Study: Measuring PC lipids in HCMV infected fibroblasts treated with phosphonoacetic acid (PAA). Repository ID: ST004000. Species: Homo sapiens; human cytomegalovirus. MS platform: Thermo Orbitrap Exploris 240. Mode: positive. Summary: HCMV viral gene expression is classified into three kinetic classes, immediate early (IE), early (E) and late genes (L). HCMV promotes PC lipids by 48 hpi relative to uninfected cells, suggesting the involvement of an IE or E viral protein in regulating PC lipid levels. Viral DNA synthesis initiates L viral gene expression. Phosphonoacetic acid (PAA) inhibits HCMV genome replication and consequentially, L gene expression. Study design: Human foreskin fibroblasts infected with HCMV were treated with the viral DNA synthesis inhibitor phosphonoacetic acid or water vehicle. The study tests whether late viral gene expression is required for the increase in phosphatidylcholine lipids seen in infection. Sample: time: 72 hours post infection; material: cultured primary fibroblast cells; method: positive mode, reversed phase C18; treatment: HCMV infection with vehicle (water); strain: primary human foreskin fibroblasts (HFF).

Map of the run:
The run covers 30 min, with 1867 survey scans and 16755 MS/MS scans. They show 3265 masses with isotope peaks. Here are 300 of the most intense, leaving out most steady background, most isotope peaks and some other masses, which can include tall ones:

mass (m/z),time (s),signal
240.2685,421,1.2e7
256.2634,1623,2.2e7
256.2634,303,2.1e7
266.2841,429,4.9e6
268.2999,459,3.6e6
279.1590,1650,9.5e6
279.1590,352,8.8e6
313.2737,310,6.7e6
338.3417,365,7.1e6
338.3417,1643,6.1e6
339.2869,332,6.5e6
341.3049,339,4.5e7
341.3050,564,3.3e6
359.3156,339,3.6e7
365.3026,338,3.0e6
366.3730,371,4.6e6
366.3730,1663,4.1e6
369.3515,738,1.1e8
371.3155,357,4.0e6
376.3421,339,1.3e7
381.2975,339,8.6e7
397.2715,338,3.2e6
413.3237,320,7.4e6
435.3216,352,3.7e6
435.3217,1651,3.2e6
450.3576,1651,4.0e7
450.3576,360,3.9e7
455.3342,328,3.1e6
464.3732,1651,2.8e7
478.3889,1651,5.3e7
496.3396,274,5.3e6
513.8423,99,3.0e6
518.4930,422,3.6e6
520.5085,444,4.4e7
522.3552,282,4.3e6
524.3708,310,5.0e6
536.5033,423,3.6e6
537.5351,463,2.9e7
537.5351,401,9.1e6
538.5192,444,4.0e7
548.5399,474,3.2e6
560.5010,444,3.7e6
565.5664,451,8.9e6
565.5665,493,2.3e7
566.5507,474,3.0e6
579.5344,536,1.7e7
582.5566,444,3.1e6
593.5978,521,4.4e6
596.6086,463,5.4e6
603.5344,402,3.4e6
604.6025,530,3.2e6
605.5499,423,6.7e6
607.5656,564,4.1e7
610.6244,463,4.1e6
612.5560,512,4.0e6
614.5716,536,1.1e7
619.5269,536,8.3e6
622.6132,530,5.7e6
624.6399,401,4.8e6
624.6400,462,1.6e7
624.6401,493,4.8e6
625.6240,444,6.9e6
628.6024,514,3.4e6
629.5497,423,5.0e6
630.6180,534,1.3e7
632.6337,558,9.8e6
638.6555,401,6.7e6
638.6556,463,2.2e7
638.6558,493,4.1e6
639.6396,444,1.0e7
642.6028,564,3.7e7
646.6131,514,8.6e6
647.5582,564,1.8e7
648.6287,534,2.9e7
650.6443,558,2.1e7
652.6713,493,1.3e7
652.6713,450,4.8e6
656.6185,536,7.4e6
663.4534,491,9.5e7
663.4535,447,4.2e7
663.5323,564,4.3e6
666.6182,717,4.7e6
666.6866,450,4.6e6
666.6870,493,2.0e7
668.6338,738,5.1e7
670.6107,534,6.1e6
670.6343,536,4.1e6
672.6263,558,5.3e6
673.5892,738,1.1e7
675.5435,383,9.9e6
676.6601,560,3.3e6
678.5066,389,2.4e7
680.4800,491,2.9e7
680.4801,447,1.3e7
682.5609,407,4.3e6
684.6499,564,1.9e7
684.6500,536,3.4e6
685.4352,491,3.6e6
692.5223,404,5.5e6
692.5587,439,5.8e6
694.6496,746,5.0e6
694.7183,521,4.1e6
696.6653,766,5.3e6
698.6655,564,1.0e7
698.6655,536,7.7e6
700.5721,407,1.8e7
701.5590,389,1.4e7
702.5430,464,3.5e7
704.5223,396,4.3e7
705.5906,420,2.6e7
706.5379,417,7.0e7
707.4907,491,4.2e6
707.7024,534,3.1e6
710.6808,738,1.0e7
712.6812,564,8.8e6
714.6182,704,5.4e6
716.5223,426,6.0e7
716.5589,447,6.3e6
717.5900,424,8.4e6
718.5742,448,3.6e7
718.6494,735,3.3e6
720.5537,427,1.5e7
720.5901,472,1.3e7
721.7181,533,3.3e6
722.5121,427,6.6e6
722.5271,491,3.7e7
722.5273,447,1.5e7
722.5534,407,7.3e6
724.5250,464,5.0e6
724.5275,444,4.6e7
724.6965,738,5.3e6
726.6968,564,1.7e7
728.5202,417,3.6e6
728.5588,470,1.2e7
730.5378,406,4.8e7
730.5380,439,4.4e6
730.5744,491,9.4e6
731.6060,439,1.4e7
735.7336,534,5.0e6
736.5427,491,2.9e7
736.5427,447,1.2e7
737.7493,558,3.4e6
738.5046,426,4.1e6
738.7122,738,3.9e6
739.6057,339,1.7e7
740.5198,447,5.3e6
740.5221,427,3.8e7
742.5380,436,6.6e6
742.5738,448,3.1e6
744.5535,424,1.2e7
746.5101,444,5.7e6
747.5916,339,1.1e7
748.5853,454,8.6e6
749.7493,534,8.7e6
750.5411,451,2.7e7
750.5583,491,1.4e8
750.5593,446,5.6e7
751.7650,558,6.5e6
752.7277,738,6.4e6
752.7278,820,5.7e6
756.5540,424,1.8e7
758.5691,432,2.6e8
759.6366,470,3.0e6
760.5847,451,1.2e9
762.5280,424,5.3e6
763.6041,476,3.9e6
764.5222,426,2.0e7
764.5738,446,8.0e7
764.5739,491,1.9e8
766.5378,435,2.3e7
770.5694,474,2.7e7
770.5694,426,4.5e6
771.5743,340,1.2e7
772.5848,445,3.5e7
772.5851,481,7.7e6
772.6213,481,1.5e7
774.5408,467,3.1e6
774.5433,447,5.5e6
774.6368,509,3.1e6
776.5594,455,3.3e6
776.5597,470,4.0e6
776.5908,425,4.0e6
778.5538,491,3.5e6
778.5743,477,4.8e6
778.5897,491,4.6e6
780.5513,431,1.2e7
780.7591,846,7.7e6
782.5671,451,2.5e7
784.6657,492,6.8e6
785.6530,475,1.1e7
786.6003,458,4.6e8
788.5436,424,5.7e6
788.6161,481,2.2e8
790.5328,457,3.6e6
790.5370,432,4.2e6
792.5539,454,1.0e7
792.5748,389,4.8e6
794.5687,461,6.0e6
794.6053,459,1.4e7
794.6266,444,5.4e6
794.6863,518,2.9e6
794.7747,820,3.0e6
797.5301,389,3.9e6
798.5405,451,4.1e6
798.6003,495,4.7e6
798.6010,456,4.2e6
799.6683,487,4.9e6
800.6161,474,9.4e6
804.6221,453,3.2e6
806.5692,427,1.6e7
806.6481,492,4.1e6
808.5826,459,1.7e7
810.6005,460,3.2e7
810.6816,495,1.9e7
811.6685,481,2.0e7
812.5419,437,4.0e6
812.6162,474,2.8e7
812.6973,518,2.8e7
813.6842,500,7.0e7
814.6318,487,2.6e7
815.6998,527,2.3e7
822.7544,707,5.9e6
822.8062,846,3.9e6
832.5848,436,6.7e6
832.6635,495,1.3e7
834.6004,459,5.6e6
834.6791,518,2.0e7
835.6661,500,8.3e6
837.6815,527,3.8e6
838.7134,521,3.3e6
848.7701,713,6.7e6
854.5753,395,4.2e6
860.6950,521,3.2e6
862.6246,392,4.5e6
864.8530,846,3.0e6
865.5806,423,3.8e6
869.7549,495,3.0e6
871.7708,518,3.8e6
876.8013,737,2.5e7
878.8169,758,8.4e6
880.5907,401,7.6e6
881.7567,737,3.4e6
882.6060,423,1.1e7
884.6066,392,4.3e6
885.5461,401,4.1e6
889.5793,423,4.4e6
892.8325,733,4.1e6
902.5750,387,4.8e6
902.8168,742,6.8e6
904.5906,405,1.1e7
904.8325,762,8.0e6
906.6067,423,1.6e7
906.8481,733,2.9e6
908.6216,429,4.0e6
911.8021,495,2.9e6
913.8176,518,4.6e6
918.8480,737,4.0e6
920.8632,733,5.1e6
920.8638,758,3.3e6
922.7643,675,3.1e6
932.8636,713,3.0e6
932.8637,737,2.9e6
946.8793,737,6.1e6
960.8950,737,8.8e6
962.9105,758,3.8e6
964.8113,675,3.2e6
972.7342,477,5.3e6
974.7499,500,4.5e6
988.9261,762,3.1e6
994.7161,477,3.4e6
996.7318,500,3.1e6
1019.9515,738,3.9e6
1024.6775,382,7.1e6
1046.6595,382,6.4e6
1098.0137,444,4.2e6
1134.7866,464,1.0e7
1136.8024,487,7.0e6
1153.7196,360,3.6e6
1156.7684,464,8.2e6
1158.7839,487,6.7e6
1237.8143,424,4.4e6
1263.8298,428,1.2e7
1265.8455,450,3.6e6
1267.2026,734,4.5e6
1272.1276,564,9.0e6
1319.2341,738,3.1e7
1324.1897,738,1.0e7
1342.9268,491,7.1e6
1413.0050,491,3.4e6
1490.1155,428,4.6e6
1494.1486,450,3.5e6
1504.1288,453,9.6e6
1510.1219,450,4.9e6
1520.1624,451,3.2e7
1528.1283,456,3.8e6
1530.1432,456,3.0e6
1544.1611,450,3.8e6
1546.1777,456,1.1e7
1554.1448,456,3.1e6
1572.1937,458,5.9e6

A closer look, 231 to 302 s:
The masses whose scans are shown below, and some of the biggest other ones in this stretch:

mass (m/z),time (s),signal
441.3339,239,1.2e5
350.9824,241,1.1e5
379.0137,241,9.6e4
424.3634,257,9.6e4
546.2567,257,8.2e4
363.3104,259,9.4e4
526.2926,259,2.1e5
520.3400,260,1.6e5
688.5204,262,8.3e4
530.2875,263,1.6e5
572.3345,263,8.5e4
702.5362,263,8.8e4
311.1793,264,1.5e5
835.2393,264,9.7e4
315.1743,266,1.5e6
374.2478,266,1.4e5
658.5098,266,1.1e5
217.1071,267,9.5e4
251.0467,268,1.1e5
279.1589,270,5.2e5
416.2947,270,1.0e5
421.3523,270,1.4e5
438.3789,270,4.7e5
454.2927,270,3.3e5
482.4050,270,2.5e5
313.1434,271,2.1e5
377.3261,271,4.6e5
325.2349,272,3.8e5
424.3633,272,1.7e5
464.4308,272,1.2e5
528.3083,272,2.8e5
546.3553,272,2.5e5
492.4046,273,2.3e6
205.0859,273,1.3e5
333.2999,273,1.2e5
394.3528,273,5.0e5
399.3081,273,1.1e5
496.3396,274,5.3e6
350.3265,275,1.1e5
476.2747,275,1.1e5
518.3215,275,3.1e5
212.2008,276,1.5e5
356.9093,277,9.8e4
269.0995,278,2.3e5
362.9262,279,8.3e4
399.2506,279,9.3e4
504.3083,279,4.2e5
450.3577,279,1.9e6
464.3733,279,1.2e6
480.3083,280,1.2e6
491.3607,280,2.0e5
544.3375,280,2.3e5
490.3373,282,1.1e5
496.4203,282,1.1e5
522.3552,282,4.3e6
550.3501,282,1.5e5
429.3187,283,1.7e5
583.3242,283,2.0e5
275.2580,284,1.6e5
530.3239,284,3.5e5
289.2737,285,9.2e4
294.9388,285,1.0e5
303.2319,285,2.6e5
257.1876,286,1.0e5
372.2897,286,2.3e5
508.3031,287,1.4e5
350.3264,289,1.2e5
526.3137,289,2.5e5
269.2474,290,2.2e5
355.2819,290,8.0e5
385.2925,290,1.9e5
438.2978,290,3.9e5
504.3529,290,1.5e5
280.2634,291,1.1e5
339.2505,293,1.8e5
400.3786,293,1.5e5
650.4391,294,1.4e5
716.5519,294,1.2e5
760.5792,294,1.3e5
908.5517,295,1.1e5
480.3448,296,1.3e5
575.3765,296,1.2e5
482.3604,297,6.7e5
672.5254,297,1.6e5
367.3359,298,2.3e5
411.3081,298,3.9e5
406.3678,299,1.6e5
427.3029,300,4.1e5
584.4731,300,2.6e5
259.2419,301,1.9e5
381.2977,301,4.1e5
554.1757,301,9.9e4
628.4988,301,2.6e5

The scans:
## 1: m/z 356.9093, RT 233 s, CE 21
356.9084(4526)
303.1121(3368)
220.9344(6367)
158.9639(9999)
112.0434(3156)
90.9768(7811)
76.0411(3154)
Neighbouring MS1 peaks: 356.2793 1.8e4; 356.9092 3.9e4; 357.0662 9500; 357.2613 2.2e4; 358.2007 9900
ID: Reads as inorganic or metal-containing ion. The spectrum may be mixed.

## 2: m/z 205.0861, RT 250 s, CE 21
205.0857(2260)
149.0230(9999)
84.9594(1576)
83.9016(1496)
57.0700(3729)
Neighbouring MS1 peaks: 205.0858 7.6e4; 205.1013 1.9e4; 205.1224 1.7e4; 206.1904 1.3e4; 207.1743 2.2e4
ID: Composition C12H13O3+; not identified further.
Assigned peaks:
57.0700 C4H9+
149.0230 C8H5O3+ (C4H8 lost)
205.0857 C12H13O3+ precursor

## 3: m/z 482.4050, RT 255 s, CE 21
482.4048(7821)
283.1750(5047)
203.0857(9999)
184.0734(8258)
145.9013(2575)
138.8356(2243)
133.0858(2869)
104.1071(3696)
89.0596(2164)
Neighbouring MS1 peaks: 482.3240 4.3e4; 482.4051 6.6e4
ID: Unassigned.

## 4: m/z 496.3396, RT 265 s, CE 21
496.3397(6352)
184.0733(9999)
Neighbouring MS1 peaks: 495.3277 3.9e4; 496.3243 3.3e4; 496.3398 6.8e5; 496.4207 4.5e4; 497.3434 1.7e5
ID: Level 3: LPC 16:0 | C24H50NO7P | [M+H]+.
Assigned peaks:
184.0733 C5H15NO4P+
496.3397 C24H51NO7P+ precursor

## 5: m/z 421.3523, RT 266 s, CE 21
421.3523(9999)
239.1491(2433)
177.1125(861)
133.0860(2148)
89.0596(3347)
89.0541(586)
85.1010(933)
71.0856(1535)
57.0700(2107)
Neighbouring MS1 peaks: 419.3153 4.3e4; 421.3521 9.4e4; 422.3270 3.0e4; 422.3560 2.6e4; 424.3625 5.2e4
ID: Composition C23H49O6+; not identified further.
Assigned peaks:
57.0700 C4H9+
71.0856 C5H11+
85.1010 C6H13+
239.1491 C10H23O6+
421.3523 C23H49O6+ precursor

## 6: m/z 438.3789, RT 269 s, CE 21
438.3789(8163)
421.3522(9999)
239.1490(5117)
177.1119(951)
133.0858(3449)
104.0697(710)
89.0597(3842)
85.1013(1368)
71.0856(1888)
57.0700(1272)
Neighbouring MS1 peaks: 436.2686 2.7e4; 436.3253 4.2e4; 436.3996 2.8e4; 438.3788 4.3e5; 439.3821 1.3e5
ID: Likely formula C23H48O6 ([M+NH4]+, ion C23H52NO6+). Likely class: Organooxygen compounds.
Assigned peaks:
57.0700 C4H9+
71.0856 C5H11+
85.1013 C6H13+
239.1490 C10H23O6+
421.3522 C23H49O6+ (NH3 lost)
438.3789 C23H52NO6+ precursor

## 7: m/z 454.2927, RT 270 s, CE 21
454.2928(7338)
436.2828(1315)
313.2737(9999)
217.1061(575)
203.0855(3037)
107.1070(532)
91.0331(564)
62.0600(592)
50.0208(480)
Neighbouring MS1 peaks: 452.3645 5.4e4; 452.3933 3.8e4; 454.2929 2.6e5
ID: Fragments are those of a lysophosphatidylethanolamine. Mass fits LPE 16:0, C21H44NO7P, as [M+H]+.
Assigned peaks:
62.0600 C2H8NO+
313.2737 C19H37O3+
436.2828 C21H43NO6P+ (H2O lost)
454.2928 C21H45NO7P+ precursor

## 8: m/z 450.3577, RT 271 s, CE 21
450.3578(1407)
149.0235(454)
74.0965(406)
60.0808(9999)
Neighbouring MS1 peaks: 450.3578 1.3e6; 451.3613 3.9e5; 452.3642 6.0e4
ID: Composition C27H48NO4+; not identified further.
Assigned peaks:
60.0808 C3H10N+
74.0965 C4H12N+
149.0235 C8H5O3+
450.3578 C27H48NO4+ precursor

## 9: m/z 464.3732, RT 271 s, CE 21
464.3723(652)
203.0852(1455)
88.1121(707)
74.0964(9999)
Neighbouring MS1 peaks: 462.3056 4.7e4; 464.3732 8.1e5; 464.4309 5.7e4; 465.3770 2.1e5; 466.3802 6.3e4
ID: Tentative composition C28H50NO4+.
Assigned peaks:
74.0964 C4H12N+
88.1121 C5H14N+
464.3723 C28H50NO4+ precursor

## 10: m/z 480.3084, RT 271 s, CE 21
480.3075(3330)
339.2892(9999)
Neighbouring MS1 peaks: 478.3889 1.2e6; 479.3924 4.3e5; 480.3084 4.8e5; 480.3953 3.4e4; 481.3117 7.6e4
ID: lysophosphatidylethanolamine; LPE 18:1; C23H46NO7P; [M+H]+.
Assigned peaks:
339.2892 C21H39O3+
480.3075 C23H47NO7P+ precursor

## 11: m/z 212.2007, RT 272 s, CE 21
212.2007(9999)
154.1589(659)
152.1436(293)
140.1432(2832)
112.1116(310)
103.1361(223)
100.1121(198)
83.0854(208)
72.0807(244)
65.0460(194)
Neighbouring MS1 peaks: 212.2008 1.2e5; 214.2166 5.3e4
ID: Composition C13H26NO+; not identified further.
Assigned peaks:
72.0807 C4H10N+
83.0854 C6H11+
100.1121 C6H14N+
112.1116 C7H14N+
140.1432 C9H18N+ (C4H8O lost)
152.1436 C10H18N+ (C3H8O lost)
154.1589 C10H20N+ (C3H6O lost)
212.2007 C13H26NO+ precursor

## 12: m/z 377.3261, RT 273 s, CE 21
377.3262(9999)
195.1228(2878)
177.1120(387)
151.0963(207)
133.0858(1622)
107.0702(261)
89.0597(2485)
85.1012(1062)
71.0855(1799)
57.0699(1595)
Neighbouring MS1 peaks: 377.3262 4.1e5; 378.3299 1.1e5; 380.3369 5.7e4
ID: Composition C21H45O5+; not identified further. Likely class: Organooxygen compounds.
Assigned peaks:
57.0699 C4H9+
71.0855 C5H11+
85.1012 C6H13+
107.0702 C4H11O3+
151.0963 C6H15O4+
195.1228 C8H19O5+
377.3262 C21H45O5+ precursor

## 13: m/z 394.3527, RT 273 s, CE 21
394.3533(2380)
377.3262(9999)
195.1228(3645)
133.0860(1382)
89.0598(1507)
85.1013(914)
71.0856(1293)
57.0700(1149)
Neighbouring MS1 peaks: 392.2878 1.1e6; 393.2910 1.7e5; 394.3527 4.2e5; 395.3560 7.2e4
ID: Appears at about the same time as scan 12, and together they fit one molecule, C21H44O5, as [M+H]+ there and [M+NH4]+ here. That would make the ion C21H48NO5+.
Assigned peaks:
57.0700 C4H9+
71.0856 C5H11+
85.1013 C6H13+
195.1228 C8H19O5+
377.3262 C21H45O5+ (NH3 lost)
394.3533 C21H48NO5+ precursor
Structure candidates for C21H44O5 [M+NH4]+, most likely first:
2-[2-[2-(2-tridecoxyethoxy)ethoxy]ethoxy]ethanol, CCCCCCCCCCCCCOCCOCCOCCOCCO (0.26)
2-[2-[2-[2-(11-methyldodecoxy)ethoxy]ethoxy]ethoxy]ethanol, CC(C)CCCCCCCCCCOCCOCCOCCOCCO (0.03)
not listed (0.71)

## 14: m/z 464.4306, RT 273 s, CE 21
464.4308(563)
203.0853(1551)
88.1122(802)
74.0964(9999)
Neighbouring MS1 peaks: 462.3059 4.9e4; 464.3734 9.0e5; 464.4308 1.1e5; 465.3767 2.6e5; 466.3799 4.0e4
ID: No annotation. The spectrum may be mixed.

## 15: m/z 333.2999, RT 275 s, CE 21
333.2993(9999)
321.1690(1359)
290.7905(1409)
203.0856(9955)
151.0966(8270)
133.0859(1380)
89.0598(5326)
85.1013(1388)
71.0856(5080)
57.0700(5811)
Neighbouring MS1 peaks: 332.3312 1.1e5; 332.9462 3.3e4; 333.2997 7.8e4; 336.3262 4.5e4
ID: Composition C19H41O4+; not identified further. Likely class: Organooxygen compounds.
Assigned peaks:
57.0700 C4H9+
71.0856 C5H11+
85.1013 C6H13+
151.0966 C6H15O4+
333.2993 C19H41O4+ precursor

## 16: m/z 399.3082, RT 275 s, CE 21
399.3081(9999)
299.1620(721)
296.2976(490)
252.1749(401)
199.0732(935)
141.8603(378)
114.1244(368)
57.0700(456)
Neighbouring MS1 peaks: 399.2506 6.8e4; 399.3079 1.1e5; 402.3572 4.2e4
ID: Elutes with scan 13, and the two masses fit one molecule, C21H44O5, as [M+NH4]+ there and [M+Na]+ here. So this ion is probably C21H44NaO5+.

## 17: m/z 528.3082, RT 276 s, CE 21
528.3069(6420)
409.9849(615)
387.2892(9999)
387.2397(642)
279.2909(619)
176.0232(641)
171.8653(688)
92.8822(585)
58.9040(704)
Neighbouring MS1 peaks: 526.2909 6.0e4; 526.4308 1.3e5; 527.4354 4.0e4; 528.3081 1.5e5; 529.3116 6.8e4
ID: [M+H]+ of LPE 22:5, C27H46NO7P (rule-based lipid annotation).
Assigned peaks:
387.2892 C25H39O3+
528.3069 C27H47NO7P+ precursor

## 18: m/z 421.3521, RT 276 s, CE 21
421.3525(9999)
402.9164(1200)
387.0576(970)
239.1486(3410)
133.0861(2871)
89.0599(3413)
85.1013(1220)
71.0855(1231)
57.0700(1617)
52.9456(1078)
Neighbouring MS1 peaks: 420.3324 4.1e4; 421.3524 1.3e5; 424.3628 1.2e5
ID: Elutes with scan 6, and the two masses fit one molecule, C23H48O6, as [M+NH4]+ there and [M+H]+ here. So this ion is probably C23H49O6+.
Assigned peaks:
57.0700 C4H9+
71.0855 C5H11+
85.1013 C6H13+
239.1486 C10H23O6+
421.3525 C23H49O6+ precursor
Structure candidates for C23H48O6 [M+H]+, most likely first:
2-[2-[2-[2-(2-tridecoxyethoxy)ethoxy]ethoxy]ethoxy]ethanol, CCCCCCCCCCCCCOCCOCCOCCOCCOCCO (0.43)
CCCCCCCC(CCCCC)OCCOCCOCCOCCOCCO (0.05)
CCCCCCCCC(CCCC)OCCOCCOCCOCCOCCO (0.04)
CCCCCCCCCC(CCC)OCCOCCOCCOCCOCCO (0.03)
CCC(CCCCCCOCCOCCOCCOCCOCCO)CC(C)C (0.03)
not listed (0.42)

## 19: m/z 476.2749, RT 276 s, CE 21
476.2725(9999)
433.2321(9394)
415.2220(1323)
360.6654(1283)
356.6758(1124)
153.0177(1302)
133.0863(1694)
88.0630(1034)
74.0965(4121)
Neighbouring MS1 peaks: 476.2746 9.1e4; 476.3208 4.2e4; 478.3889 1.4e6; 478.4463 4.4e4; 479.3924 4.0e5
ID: Elutes with scan 7, and together they fit one molecule, C21H44NO7P, as [M+H]+ there and [M+Na]+ here. So this ion is probably C21H44NNaO7P+.
Assigned peaks:
74.0965 C4H12N+
133.0863 C6H13O3+
153.0177 C7H5O4+
415.2220 C19H37NaO6P+ (C2H7NO lost)
433.2321 C19H39NaO7P+ (C2H5N lost)
476.2725 C21H44NNaO7P+ precursor

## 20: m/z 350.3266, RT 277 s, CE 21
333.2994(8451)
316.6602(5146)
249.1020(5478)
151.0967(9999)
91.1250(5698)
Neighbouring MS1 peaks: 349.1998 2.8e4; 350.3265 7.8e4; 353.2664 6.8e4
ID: [M+NH4]+ of C19H40O4; a weak lead is 2-[2-(2-tridecoxyethoxy)ethoxy]ethanol, CCCCCCCCCCCCCOCCOCCOCCO or something close to it. Likely class: Organooxygen compounds.
Assigned peaks:
151.0967 C6H15O4+
333.2994 C19H41O4+ (NH3 lost)

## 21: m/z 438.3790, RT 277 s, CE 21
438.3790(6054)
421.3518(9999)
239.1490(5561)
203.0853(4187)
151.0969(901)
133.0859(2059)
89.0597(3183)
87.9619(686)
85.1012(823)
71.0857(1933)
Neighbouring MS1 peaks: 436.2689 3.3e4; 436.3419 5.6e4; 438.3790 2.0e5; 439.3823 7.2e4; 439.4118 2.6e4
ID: Likely formula C23H48O6 ([M+NH4]+, ion C23H52NO6+).
Assigned peaks:
71.0857 C5H11+
85.1012 C6H13+
151.0969 C6H15O4+
239.1490 C10H23O6+
421.3518 C23H49O6+ (NH3 lost)
438.3790 C23H52NO6+ precursor
Structure candidates for C23H48O6 [M+NH4]+, most likely first:
2-[2-[2-[2-(2-tridecoxyethoxy)ethoxy]ethoxy]ethoxy]ethanol, CCCCCCCCCCCCCOCCOCCOCCOCCOCCO (0.13)
CC(C)CCCCCCCCCCOCCOCCOCCOCCOCCO (0.09)
CCCCCCCCCCC(C)COCCOCCOCCOCCOCCO (in silico) (0.03)
not listed (0.75)

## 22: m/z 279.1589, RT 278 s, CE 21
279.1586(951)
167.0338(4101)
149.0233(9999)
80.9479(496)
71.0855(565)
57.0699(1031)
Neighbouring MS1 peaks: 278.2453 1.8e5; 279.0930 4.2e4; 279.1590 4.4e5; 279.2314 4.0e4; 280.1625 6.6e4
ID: Tentatively MEHP, CCCCC(CC)COC(=O)c1ccccc1C(=O)O (C16H22O4, [M+H]+). Likely class: Benzene and substituted derivatives.
Assigned peaks:
57.0699 C4H9+
71.0855 C5H11+
149.0233 C8H5O3+
167.0338 C8H7O4+
279.1586 C16H23O4+ precursor
Structure candidates for C16H22O4 [M+H]+, most likely first:
MEHP, CCCCC(CC)COC(=O)c1ccccc1C(=O)O (0.67)
Octyl hydrogen phthalate, CCCCCCCCOC(=O)c1ccccc1C(=O)O (0.04)
not listed (0.29)

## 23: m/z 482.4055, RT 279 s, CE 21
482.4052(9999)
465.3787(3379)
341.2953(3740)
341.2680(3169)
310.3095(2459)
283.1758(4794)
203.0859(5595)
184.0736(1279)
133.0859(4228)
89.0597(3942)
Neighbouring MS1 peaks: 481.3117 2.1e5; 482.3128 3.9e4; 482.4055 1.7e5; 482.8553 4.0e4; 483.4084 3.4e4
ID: Tentative composition C25H56NO7+.

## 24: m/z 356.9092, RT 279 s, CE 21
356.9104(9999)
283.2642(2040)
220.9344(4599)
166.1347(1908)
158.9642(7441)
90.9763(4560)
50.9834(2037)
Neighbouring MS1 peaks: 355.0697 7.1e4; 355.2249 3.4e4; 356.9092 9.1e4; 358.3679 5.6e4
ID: Reads as inorganic or metal-containing ion.

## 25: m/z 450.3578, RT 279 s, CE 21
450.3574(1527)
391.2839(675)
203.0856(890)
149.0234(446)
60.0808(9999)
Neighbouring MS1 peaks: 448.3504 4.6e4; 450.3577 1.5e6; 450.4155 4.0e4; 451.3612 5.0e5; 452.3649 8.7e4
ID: Composition C27H48NO4+; not identified further.
Assigned peaks:
60.0808 C3H10N+
149.0234 C8H5O3+
391.2839 C24H39O4+ (C3H9N lost)
450.3574 C27H48NO4+ precursor

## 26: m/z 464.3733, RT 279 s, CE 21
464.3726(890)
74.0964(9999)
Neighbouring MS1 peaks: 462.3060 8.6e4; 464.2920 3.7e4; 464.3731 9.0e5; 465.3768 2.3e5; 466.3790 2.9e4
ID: Tentative composition C28H50NO4+.
Assigned peaks:
74.0964 C4H12N+
464.3726 C28H50NO4+ precursor

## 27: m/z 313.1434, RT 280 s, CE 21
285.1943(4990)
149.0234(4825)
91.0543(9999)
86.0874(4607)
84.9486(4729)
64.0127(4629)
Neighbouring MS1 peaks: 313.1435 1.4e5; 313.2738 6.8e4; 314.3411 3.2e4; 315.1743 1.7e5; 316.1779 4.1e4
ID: [M+H]+ of C19H20O4; a weak lead is Benzyl butyl phthalate, CCCCOC(=O)c1ccccc1C(=O)OCc1ccccc1 or something close to it.

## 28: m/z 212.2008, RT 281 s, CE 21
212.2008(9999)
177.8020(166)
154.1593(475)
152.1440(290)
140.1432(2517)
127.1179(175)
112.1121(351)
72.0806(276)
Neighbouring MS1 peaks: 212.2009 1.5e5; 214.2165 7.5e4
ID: Composition C13H26NO+; not identified further.
Assigned peaks:
72.0806 C4H10N+
112.1121 C7H14N+
140.1432 C9H18N+ (C4H8O lost)
152.1440 C10H18N+ (C3H8O lost)
154.1593 C10H20N+ (C3H6O lost)
212.2008 C13H26NO+ precursor

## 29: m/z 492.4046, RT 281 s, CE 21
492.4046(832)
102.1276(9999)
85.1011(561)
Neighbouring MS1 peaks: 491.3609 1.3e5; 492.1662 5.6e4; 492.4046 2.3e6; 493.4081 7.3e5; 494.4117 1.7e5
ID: Tentatively CCCCCCNC(=O)CCC(C)C1CCC2C3C(O)CC4CC(O)CCC4(C)C3CC(O)C12C (C30H53NO4, [M+H]+).
Assigned peaks:
85.1011 C6H13+
102.1276 C6H16N+
492.4046 C30H54NO4+ precursor
Structure candidates for C30H53NO4 [M+H]+, most likely first:
CCCCCCNC(=O)CCC(C)C1CCC2C3C(O)CC4CC(O)CCC4(C)C3CC(O)C12C (0.51)
CCCCCCNC(=O)CCC(C)C1CCC2C3C(O)C(O)C4CC(O)CCC4(C)C3CCC12C (in silico) (0.04)
not listed (0.45)

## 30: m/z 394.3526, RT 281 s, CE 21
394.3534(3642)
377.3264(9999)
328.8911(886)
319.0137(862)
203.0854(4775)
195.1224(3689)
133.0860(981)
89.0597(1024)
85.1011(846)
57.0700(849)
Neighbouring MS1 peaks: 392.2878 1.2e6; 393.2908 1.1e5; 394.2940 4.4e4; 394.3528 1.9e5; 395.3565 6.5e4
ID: Elutes with scan 12, and together they fit one molecule, C21H44O5, as [M+H]+ there and [M+NH4]+ here. The ion is then C21H48NO5+.
Assigned peaks:
57.0700 C4H9+
85.1011 C6H13+
195.1224 C8H19O5+
377.3264 C21H45O5+ (NH3 lost)
394.3534 C21H48NO5+ precursor
Structure candidates for C21H44O5 [M+NH4]+, most likely first:
2-[2-[2-(2-tridecoxyethoxy)ethoxy]ethoxy]ethanol, CCCCCCCCCCCCCOCCOCCOCCOCCO (0.21)
not listed (0.79)

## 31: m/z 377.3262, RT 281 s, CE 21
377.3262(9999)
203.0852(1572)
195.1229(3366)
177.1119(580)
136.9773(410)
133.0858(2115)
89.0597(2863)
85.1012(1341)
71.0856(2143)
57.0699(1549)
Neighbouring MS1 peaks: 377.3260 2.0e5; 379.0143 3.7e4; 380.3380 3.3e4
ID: Comes out with scan 13, and together they fit one molecule, C21H44O5, as [M+NH4]+ there and [M+H]+ here. The ion is then C21H45O5+.
Assigned peaks:
57.0699 C4H9+
71.0856 C5H11+
85.1012 C6H13+
195.1229 C8H19O5+
377.3262 C21H45O5+ precursor

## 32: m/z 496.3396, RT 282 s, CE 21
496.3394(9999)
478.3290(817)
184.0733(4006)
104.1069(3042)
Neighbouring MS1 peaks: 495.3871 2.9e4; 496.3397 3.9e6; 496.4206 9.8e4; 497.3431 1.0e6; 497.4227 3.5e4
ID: Level 3: LPC 16:0 | C24H50NO7P | [M+H]+.
Assigned peaks:
104.1069 C5H14NO+
184.0733 C5H15NO4P+
478.3290 C24H49NO6P+ (H2O lost)
496.3394 C24H51NO7P+ precursor

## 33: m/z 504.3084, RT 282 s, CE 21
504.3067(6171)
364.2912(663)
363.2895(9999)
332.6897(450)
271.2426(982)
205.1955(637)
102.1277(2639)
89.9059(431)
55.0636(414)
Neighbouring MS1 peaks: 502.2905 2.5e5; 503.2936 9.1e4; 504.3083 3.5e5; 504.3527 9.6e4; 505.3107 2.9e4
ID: Fragments are those of a lysophosphatidylethanolamine. Mass fits LPE 20:3, C25H46NO7P, as [M+H]+.
Assigned peaks:
102.1277 C6H16N+
205.1955 C15H25+
271.2426 C20H31+
363.2895 C23H39O3+
504.3067 C25H47NO7P+ precursor

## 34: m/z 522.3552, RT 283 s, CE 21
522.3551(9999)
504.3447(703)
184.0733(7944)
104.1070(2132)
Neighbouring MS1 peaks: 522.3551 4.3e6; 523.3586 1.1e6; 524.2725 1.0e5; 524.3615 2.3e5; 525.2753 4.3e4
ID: [M+H]+ of LPC 18:1, C26H52NO7P (rule-based lipid annotation).
Assigned peaks:
104.1070 C5H14NO+
184.0733 C5H15NO4P+
504.3447 C26H51NO6P+ (H2O lost)
522.3551 C26H53NO7P+ precursor

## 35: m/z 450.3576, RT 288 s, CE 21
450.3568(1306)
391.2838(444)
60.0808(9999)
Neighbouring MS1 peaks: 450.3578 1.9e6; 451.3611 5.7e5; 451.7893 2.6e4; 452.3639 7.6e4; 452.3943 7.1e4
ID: Composition C27H48NO4+; not identified further.
Assigned peaks:
60.0808 C3H10N+
391.2838 C24H39O4+ (C3H9N lost)
450.3568 C27H48NO4+ precursor

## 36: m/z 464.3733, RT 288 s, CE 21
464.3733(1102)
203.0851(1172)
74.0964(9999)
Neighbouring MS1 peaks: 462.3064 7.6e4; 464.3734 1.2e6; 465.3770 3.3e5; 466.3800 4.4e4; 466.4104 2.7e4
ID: Tentative composition C28H50NO4+.
Assigned peaks:
74.0964 C4H12N+
464.3733 C28H50NO4+ precursor

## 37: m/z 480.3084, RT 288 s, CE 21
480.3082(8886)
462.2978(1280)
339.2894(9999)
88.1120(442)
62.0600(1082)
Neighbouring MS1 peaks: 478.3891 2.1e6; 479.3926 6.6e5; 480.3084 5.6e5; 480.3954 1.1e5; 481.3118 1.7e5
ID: Lipid: LPE 18:1 (C23H46NO7P, [M+H]+).
Assigned peaks:
62.0600 C2H8NO+
88.1120 C5H14N+
339.2894 C21H39O3+
462.2978 C23H45NO6P+ (H2O lost)
480.3082 C23H47NO7P+ precursor

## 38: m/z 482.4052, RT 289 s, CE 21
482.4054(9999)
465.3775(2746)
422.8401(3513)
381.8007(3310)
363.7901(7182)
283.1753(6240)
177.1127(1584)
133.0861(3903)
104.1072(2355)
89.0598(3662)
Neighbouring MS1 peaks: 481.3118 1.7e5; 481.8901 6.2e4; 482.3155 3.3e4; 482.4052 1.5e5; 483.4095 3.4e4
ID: Tentative composition C25H56NO7+. Likely class: Organooxygen compounds. This scan alone may not settle the call.
Assigned peaks:
283.1753 C12H27O7+
465.3775 C25H53O7+ (NH3 lost)
482.4054 C25H56NO7+ precursor

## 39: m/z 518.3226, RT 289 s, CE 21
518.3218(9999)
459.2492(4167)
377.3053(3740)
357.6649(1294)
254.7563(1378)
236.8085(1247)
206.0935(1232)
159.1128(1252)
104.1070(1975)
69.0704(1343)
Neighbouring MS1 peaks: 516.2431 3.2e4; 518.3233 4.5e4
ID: This mass peaks at the same time as that of scan 4, and together they fit one molecule, C24H50NO7P, as [M+H]+ there and [M+Na]+ here. Probably LPC 16:0, C24H50NO7P, as [M+Na]+. This scan alone may not settle the call.
Assigned peaks:
69.0704 C5H9+
104.1070 C5H14NO+
459.2492 C21H41NaO7P+ (C3H9N lost)
518.3218 C24H50NNaO7P+ precursor

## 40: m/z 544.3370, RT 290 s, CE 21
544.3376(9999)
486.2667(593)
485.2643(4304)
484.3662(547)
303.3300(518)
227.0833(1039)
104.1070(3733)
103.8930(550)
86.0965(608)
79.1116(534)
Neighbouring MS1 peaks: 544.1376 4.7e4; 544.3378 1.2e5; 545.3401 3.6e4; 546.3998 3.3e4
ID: Comes out with scan 34, and together they fit one molecule, C26H52NO7P, as [M+H]+ there and [M+Na]+ here. So this ion is probably C26H52NNaO7P+.
Assigned peaks:
86.0965 C5H12N+
104.1070 C5H14NO+
485.2643 C23H43NaO7P+ (C3H9N lost)
544.3376 C26H52NNaO7P+ precursor

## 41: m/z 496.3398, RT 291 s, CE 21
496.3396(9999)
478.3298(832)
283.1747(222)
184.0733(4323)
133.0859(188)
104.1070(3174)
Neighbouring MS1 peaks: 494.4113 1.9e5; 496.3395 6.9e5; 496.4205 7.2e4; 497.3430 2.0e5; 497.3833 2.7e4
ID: LPC 16:0, C24H50NO7P, [M+H]+; lysophosphatidylcholine by its class-specific fragments.
Assigned peaks:
104.1070 C5H14NO+
184.0733 C5H15NO4P+
478.3298 C24H49NO6P+ (H2O lost)
496.3396 C24H51NO7P+ precursor

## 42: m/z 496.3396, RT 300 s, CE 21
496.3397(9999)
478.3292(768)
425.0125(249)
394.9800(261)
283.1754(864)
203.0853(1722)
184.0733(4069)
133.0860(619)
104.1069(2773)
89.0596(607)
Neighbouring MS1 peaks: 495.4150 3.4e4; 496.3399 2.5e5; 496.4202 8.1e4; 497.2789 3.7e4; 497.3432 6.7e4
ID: Fragments are those of a lysophosphatidylcholine. Mass fits LPC 16:0, C24H50NO7P, as [M+H]+.
Assigned peaks:
104.1069 C5H14NO+
184.0733 C5H15NO4P+
478.3292 C24H49NO6P+ (H2O lost)
496.3397 C24H51NO7P+ precursor

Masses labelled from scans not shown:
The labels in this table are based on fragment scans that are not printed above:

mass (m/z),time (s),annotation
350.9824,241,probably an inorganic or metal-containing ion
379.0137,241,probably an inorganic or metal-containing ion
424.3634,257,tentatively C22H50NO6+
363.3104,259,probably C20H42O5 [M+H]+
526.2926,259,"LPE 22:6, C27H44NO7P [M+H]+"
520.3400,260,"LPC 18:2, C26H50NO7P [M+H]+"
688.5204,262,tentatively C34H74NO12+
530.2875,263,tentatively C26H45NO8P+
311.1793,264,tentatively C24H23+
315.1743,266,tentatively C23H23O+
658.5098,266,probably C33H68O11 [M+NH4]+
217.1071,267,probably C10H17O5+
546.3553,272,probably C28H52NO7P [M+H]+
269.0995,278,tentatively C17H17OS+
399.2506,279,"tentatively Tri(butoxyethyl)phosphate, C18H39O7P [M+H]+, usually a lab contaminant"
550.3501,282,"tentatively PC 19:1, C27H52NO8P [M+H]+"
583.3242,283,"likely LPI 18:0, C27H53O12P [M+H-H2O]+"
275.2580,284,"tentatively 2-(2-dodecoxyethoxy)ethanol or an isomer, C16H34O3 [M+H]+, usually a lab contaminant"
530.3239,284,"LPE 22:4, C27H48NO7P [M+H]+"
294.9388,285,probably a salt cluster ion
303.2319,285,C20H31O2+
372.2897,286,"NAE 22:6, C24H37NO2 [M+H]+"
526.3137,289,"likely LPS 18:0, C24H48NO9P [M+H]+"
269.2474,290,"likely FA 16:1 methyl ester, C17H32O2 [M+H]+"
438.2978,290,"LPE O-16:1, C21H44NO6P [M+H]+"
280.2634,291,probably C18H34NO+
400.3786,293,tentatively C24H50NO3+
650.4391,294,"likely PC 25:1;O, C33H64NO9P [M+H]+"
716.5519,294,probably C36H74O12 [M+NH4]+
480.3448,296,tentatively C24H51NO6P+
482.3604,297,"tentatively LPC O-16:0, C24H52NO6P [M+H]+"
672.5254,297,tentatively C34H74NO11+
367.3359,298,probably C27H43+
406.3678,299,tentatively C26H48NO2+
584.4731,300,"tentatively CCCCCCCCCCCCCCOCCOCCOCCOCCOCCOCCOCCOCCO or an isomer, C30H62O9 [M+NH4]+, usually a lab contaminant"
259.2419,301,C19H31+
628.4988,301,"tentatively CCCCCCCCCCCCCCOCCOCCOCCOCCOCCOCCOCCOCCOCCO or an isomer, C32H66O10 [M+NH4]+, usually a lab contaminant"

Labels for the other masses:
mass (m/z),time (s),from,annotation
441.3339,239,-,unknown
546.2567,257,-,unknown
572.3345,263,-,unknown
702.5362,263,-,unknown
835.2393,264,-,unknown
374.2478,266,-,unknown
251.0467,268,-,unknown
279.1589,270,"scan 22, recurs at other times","tentatively MEHP, C16H22O4 [M+H]+, usually a lab contaminant (perhaps background, or a peak's tail)"
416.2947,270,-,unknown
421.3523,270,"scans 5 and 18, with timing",probably [M+H]+ of the molecule that gives 438.3789 (C23H48O6)
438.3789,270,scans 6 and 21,probably C23H48O6 [M+NH4]+
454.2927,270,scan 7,"LPE 16:0, C21H44NO7P [M+H]+"
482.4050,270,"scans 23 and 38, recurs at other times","tentatively C25H56NO7+ (perhaps background, or a peak's tail)"
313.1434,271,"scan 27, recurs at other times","tentatively Benzyl butyl phthalate or an isomer, C19H20O4 [M+H]+, usually a lab contaminant (perhaps background, or a peak's tail)"
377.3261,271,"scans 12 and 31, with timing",probably [M+H]+ of the molecule that gives 394.3528 (C21H44O5)
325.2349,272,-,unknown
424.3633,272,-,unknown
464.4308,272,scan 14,unknown
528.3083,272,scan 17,"LPE 22:5, C27H46NO7P [M+H]+"
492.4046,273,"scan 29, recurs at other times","tentatively CCCCCCNC(=O)CCC(C)C1CCC2C3C(O)CC4CC(O)CCC4(C)C3CC(O)C12C, C30H53NO4 [M+H]+ (perhaps background, or a peak's tail)"
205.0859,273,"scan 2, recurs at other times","C12H13O3+ (perhaps background, or a peak's tail)"
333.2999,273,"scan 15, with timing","probably [M+H]+ of the molecule that gives 350.3265 (tentatively 2-[2-(2-tridecoxyethoxy)ethoxy]ethanol or an isomer), usually a lab contaminant"
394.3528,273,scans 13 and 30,probably C21H44O5 [M+NH4]+
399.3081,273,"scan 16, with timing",probably [M+Na]+ of the molecule that gives 394.3528 (C21H44O5)
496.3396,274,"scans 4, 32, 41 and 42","LPC 16:0, C24H50NO7P [M+H]+"
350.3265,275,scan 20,"tentatively 2-[2-(2-tridecoxyethoxy)ethoxy]ethanol or an isomer, C19H40O4 [M+NH4]+, usually a lab contaminant"
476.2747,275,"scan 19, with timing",probably [M+Na]+ of the molecule that gives 454.2927 (LPE 16:0)
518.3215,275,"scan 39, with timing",probably [M+Na]+ of the molecule that gives 496.3396 (LPC 16:0)
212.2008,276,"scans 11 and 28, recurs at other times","C13H26NO+ (perhaps background, or a peak's tail)"
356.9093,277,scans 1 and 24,probably an inorganic or metal-containing ion
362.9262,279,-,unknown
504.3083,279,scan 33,"LPE 20:3, C25H46NO7P [M+H]+"
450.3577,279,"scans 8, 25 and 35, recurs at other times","C27H48NO4+ (perhaps background, or a peak's tail)"
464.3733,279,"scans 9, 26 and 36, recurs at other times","tentatively C28H50NO4+ (perhaps background, or a peak's tail)"
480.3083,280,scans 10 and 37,"LPE 18:1, C23H46NO7P [M+H]+"
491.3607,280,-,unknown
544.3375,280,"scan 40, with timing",probably [M+Na]+ of the molecule that gives 522.3552 (LPC 18:1)
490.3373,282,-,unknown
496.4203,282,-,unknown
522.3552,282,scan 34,"LPC 18:1, C26H52NO7P [M+H]+"
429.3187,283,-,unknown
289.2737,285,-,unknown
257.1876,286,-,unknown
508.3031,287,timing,probably [M+H-H2O]+ of the molecule that gives 526.3137 (likely LPS 18:0)
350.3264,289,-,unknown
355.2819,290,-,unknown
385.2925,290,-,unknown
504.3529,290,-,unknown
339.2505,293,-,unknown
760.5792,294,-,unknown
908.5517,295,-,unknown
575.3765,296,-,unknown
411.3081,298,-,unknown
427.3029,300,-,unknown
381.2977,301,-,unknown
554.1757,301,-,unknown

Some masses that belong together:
- At 270 s, 2 masses probably come from one molecule, LPE 16:0 (C21H44NO7P): 454.2927 [M+H]+ and 476.2747 [M+Na]+.
- At 270 s, 2 masses probably come from one molecule, C23H48O6: 438.3789 [M+NH4]+ and 421.3523 [M+H]+.
- At 273 s, 3 masses probably come from one molecule, C21H44O5: 394.3528 [M+NH4]+, 377.3261 [M+H]+ and 399.3081 [M+Na]+.
- At 274 s, 2 masses probably come from one molecule, LPC 16:0 (C24H50NO7P): 496.3396 [M+H]+ and 518.3215 [M+Na]+.
- At 275 s, 2 masses probably come from one molecule, tentatively 2-[2-(2-tridecoxyethoxy)ethoxy]ethanol or an isomer (C19H40O4), usually a lab contaminant: 350.3265 [M+NH4]+ and 333.2999 [M+H]+.
- At 282 s, 2 masses probably come from one molecule, LPC 18:1 (C26H52NO7P): 522.3552 [M+H]+ and 544.3375 [M+Na]+.
- At 289 s, 2 masses probably come from one molecule, likely LPS 18:0 (C24H48NO9P): 526.3137 [M+H]+ and 508.3031 [M+H-H2O]+.